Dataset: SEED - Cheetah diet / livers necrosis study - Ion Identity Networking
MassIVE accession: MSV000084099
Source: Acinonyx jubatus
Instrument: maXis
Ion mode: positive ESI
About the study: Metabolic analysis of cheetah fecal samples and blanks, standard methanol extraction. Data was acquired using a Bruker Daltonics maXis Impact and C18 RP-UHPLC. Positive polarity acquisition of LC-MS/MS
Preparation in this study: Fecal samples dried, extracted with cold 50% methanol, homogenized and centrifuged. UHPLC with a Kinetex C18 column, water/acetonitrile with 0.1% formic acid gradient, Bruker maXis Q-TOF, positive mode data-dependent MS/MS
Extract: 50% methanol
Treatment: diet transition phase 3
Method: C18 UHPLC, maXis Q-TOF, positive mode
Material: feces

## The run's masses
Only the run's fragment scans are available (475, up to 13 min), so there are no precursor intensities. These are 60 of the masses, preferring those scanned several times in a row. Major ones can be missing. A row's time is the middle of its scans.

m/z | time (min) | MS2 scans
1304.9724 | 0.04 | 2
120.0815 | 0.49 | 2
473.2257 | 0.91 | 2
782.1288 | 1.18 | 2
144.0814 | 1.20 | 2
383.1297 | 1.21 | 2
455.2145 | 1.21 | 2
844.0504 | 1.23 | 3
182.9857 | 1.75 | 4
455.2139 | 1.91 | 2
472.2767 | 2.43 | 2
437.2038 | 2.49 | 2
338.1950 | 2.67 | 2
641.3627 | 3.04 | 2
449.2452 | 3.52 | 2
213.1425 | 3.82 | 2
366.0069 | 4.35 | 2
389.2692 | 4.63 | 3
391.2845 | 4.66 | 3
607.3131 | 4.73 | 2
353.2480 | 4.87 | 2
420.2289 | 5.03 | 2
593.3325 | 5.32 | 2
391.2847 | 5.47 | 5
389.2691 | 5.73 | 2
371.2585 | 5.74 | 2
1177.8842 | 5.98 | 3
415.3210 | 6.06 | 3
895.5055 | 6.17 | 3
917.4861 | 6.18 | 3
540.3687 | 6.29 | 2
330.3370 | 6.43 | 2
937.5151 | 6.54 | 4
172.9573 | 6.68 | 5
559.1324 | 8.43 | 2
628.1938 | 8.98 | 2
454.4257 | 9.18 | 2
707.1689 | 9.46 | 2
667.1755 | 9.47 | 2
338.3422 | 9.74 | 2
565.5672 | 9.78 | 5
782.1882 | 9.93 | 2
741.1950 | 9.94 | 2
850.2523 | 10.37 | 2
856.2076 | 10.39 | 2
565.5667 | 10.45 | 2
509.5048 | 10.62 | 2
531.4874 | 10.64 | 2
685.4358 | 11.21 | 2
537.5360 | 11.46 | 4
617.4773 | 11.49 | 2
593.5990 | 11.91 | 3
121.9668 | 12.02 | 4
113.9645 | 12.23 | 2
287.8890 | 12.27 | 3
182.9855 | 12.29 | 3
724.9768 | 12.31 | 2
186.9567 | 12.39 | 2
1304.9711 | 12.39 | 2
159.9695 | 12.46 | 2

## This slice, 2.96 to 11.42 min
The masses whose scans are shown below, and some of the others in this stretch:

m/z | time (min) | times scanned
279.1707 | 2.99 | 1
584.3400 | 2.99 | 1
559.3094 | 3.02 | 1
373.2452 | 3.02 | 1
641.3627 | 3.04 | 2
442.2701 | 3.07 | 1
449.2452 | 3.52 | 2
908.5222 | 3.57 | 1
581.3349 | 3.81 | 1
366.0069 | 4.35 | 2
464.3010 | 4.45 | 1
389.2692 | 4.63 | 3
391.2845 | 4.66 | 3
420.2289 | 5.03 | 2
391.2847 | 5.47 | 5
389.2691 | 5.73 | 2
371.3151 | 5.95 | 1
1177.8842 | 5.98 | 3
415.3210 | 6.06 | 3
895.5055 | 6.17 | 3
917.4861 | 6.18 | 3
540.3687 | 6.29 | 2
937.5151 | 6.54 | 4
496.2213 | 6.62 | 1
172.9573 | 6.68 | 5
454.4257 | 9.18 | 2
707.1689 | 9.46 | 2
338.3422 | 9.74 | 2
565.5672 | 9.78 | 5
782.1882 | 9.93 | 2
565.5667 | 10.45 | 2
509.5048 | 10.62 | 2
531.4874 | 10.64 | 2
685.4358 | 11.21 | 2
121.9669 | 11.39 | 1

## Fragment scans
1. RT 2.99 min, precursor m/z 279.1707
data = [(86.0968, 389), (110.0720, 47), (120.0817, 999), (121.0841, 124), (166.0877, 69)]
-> Tentatively H-Phe-Leu-OH, CC(C)CC(NC(=O)C(N)Cc1ccccc1)C(=O)O or a related isomer (C15H22N2O3, [M+H]+). Confidence 0.55.
Peak formulas, by exact mass:
- 166.0877: C9H12NO2+ (loss of C6H11NO)
- 120.0817: C8H10N+ (loss of C7H13NO3)
- 86.0968: C5H12N+ (loss of C10H11NO3)

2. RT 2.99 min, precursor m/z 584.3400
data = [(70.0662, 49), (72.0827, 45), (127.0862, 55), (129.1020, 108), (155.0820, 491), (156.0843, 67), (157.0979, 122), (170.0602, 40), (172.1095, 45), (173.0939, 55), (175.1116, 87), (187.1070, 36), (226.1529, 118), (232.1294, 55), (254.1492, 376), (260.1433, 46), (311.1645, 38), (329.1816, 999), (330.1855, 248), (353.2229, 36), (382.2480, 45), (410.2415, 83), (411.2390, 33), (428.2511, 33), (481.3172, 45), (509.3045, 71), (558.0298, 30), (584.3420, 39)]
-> Ion C26H46N7O8+, likely [M+H]+ of C26H45N7O8; structure open. Confidence 0.88. Class: Polypeptides.
Ranked candidates for C26H45N7O8 [M+H]+:
- CC(C)C(NC(=O)CNC(=O)C1CCCN1C(=O)C(NC(=O)C(NC(=O)CN)C(C)C)C(C)C)C(=O)NCC(=O)O (in silico) 0.15
- something else 0.85
Peak formulas, by exact mass:
- 584.3420: C26H46N7O8+ precursor
- 410.2415: C19H32N5O5+ (loss of C7H14N2O3)
- 260.1433: C19H18N+
- 232.1294: C9H18N3O4+
- 226.1529: C6H20N5O4+
- 175.1116: C12H15O+
- 172.1095: C7H14N3O2+
- 157.0979: C7H13N2O2+
- 155.0820: C7H11N2O2+
- 129.1020: C6H13N2O+
- 127.0862: C6H11N2O+
- 70.0662: C4H8N+

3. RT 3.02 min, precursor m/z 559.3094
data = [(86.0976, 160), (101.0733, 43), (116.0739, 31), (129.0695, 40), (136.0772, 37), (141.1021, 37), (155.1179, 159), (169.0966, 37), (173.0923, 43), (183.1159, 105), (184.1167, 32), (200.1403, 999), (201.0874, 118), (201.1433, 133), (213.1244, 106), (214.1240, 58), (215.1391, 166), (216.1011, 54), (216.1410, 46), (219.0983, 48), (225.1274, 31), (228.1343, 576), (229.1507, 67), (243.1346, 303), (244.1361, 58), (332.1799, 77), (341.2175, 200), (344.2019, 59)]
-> Ion C24H43N6O9+, likely [M+H]+ of C24H42N6O9; structure open. Confidence 0.89.
Peak formulas, by exact mass:
- 341.2175: C15H33O8+
- 332.1799: C9H26N5O8+
- 243.1346: C11H19N2O4+
- 228.1343: C10H18N3O3+
- 219.0983: C8H15N2O5+
- 215.1391: C10H19N2O3+
- 214.1240: C14H16NO+
- 213.1244: C10H17N2O3+
- 201.0874: C8H13N2O4+
- 200.1403: C9H18N3O2+
- 173.0923: C7H13N2O3+
- 155.1179: C8H15N2O+
- 129.0695: C10H9+
- 86.0976: C5H12N+

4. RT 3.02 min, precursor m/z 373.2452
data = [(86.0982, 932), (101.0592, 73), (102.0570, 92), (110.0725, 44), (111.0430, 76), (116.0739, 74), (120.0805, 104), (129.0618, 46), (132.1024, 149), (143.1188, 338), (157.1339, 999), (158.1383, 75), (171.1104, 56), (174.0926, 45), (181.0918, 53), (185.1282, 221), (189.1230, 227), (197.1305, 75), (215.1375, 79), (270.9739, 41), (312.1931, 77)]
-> Tentatively Gln-Leu-Ile, CCC(C)C(NC(=O)C(CC(C)C)NC(=O)C(N)CCC(N)=O)C(=O)O or a related isomer (C17H32N4O5, [M+H]+). A better scan would help confirm this. Confidence 0.50.
Peak formulas, by exact mass:
- 312.1931: C15H26N3O4+ (loss of C2H7NO)
- 185.1282: C9H17N2O2+ (loss of C8H16N2O3)
- 174.0926: C11H12NO+
- 157.1339: C8H17N2O+
- 143.1188: C7H15N2O+
- 132.1024: C6H14NO2+
- 120.0805: C8H10N+
- 110.0725: C5H8N3+

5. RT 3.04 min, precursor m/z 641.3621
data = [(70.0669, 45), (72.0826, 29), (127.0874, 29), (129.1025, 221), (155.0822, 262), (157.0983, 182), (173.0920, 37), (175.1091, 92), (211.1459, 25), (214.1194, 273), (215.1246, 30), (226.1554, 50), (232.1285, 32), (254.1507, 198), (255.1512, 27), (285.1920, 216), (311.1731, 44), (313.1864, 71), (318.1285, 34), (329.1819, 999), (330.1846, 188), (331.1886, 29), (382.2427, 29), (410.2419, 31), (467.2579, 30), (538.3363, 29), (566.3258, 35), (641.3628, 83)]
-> Tentatively CC(C)C(NC(=O)CN)C(=O)NCC(=O)NC(C(=O)N1CCCC1C(=O)NCC(=O)NC(C(=O)NCC(=O)O)C(C)C)C(C)C or a related isomer (C28H48N8O9, [M+H]+). Confidence 0.60. Class: Polypeptides.
Peak formulas, by exact mass:
- 641.3628: C28H49N8O9+ precursor
- 313.1864: C13H29O8+
- 254.1507: C12H20N3O3+
- 226.1554: C11H20N3O2+
- 214.1194: C9H16N3O3+
- 175.1091: C7H15N2O3+
- 157.0983: C7H13N2O2+
- 155.0822: C7H11N2O2+
- 129.1025: C6H13N2O+

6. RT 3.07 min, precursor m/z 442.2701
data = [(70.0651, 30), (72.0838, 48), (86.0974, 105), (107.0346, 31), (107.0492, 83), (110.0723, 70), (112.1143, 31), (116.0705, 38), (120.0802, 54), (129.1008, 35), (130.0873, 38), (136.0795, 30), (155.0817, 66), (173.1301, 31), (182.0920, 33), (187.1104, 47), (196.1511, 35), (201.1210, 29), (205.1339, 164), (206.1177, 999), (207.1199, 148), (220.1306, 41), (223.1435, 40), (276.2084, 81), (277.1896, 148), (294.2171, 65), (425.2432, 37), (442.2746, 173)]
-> Ion C25H36N3O4+, likely [M+H]+ of C25H35N3O4; structure open. Confidence 0.83. Class: Phenols.
Ranked candidates for C25H35N3O4 [M+H]+:
- NCCCCN(CCCNC(=O)CCc1ccc(O)cc1)C(=O)CCc1ccc(O)cc1 (in silico) 0.13
- O=C(CCc1ccc(O)cc1)NCCCCNCCCNC(=O)CCc1ccc(O)cc1 (in silico) 0.05
- something else 0.82
Peak formulas, by exact mass:
- 442.2746: C25H36N3O4+ precursor
- 276.2084: C16H26N3O+ (loss of C9H10O3)
- 220.1306: C8H18N3O4+
- 206.1177: C12H16NO2+
- 205.1339: C12H17N2O+
- 155.0817: C7H11N2O2+
- 110.0723: C5H8N3+
- 107.0492: C7H7O+
- 86.0974: C5H12N+

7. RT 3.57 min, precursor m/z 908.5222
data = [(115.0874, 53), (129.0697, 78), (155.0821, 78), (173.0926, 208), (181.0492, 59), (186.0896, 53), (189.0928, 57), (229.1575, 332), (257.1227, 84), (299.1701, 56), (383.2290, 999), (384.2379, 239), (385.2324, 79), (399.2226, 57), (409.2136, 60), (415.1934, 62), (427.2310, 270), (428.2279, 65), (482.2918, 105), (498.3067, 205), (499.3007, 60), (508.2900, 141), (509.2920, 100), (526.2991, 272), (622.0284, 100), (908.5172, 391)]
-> Small ions: 173.0926 C7H13N2O3+, 155.0821 C7H11N2O2+, 129.0697 C10H9+, 115.0874 C5H11N2O+.

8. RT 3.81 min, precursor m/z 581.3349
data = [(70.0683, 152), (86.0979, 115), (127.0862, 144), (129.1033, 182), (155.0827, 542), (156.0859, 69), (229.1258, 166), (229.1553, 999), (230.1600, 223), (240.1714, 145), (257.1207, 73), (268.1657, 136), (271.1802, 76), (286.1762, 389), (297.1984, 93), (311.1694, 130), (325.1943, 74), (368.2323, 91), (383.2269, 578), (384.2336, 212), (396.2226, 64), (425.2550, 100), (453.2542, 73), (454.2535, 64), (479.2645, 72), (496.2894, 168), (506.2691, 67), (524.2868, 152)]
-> Small ions: 155.0827 C7H11N2O2+, 129.1033 C6H13N2O+.

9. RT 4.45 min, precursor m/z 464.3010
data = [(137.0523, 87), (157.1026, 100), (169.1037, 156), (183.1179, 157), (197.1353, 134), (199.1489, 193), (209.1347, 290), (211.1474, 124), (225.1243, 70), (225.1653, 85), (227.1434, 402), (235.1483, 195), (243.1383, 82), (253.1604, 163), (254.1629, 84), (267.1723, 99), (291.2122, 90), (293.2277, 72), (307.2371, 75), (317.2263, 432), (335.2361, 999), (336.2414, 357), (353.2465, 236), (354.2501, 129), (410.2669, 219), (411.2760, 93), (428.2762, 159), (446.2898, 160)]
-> Ion formula probably C26H42NO6+. This spectrum alone may not be enough to confirm it.

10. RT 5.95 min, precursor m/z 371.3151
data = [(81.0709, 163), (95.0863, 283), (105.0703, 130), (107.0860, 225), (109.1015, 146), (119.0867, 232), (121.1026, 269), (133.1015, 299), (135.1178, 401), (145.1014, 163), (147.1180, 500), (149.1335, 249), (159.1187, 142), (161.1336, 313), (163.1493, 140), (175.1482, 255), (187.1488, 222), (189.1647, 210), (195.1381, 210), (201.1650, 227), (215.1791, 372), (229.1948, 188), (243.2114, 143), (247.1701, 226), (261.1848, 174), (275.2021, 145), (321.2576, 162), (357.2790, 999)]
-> Ion formula probably C22H43O4+. Confidence 0.54.
Peak formulas, by exact mass:
- 201.1650: C15H21+
- 195.1381: C12H19O2+
- 189.1647: C14H21+
- 187.1488: C14H19+
- 175.1482: C13H19+
- 163.1493: C12H19+
- 161.1336: C12H17+
- 149.1335: C11H17+
- 147.1180: C11H15+
- 145.1014: C11H13+
- 135.1178: C10H15+
- 133.1015: C10H13+
- 121.1026: C9H13+
- 119.0867: C9H11+
- 109.1015: C8H13+
- 107.0860: C8H11+
- 105.0703: C8H9+
- 95.0863: C7H11+
- 81.0709: C6H9+

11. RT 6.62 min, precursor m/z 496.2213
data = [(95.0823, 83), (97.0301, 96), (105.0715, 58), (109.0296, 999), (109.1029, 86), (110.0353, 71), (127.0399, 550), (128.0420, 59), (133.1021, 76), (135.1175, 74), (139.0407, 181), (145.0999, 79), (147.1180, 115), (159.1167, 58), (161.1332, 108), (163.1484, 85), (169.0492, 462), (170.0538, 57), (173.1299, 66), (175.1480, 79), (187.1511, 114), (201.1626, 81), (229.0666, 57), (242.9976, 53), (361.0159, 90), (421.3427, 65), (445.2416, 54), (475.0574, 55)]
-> Ion formula probably C21H38NO10S+. Confidence 0.56.
Ranked candidates for C21H34O10S [M+NH4]+:
- CCCCSCCCOC1OC(COC(C)=O)C(OC(C)=O)C(OC(C)=O)C1OC(C)=O 0.37
- something else 0.63
Peak formulas, by exact mass:
- 242.9976: C9H7O6S+
- 229.0666: C17H9O+
- 175.1480: C13H19+
- 163.1484: C12H19+
- 161.1332: C12H17+
- 159.1167: C12H15+
- 147.1180: C11H15+
- 135.1175: C10H15+
- 133.1021: C10H13+
- 127.0399: C6H7O3+
- 109.0296: C6H5O2+

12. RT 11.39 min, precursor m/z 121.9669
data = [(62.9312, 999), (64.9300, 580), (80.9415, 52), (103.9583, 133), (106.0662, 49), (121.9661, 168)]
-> Likely inorganic or metal-containing ion. Confidence 0.80.

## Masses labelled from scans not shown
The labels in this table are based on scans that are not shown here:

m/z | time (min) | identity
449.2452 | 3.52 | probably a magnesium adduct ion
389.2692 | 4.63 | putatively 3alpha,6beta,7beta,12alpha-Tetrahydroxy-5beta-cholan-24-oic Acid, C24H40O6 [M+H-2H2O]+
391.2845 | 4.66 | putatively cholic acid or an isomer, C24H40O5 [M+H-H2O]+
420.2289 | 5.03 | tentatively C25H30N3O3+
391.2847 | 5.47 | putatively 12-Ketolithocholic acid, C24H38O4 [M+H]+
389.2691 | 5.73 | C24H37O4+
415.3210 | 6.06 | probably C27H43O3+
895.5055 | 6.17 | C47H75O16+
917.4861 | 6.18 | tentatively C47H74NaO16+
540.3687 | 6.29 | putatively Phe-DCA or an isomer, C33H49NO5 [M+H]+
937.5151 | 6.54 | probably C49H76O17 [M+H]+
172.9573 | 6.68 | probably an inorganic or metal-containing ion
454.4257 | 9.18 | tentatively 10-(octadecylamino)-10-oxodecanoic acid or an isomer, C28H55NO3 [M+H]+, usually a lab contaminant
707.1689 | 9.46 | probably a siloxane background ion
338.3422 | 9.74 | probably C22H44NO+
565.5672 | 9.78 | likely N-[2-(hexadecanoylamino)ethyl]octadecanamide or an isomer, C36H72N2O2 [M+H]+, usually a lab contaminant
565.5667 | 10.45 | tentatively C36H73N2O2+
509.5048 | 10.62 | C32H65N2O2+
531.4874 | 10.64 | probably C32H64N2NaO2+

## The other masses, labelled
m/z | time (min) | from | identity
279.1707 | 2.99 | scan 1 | tentatively H-Phe-Leu-OH or an isomer, C15H22N2O3 [M+H]+
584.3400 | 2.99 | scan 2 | probably C26H45N7O8 [M+H]+
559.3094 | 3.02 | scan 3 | probably C24H42N6O9 [M+H]+
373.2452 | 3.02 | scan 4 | tentatively Gln-Leu-Ile or an isomer, C17H32N4O5 [M+H]+
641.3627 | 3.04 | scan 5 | tentatively CC(C)C(NC(=O)CN)C(=O)NCC(=O)NC(C(=O)N1CCCC1C(=O)NCC(=O)NC(C(=O)NCC(=O)O)C(C)C)C(C)C or an isomer, C28H48N8O9 [M+H]+
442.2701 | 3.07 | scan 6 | probably C25H35N3O4 [M+H]+
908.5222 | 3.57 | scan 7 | unknown
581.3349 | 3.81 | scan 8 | unknown
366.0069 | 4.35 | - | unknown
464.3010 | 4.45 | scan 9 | tentatively C26H42NO6+
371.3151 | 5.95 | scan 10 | tentatively C22H43O4+
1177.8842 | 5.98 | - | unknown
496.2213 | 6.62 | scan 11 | tentatively C21H38NO10S+
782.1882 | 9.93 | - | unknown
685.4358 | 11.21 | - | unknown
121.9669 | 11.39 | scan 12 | probably an inorganic or metal-containing ion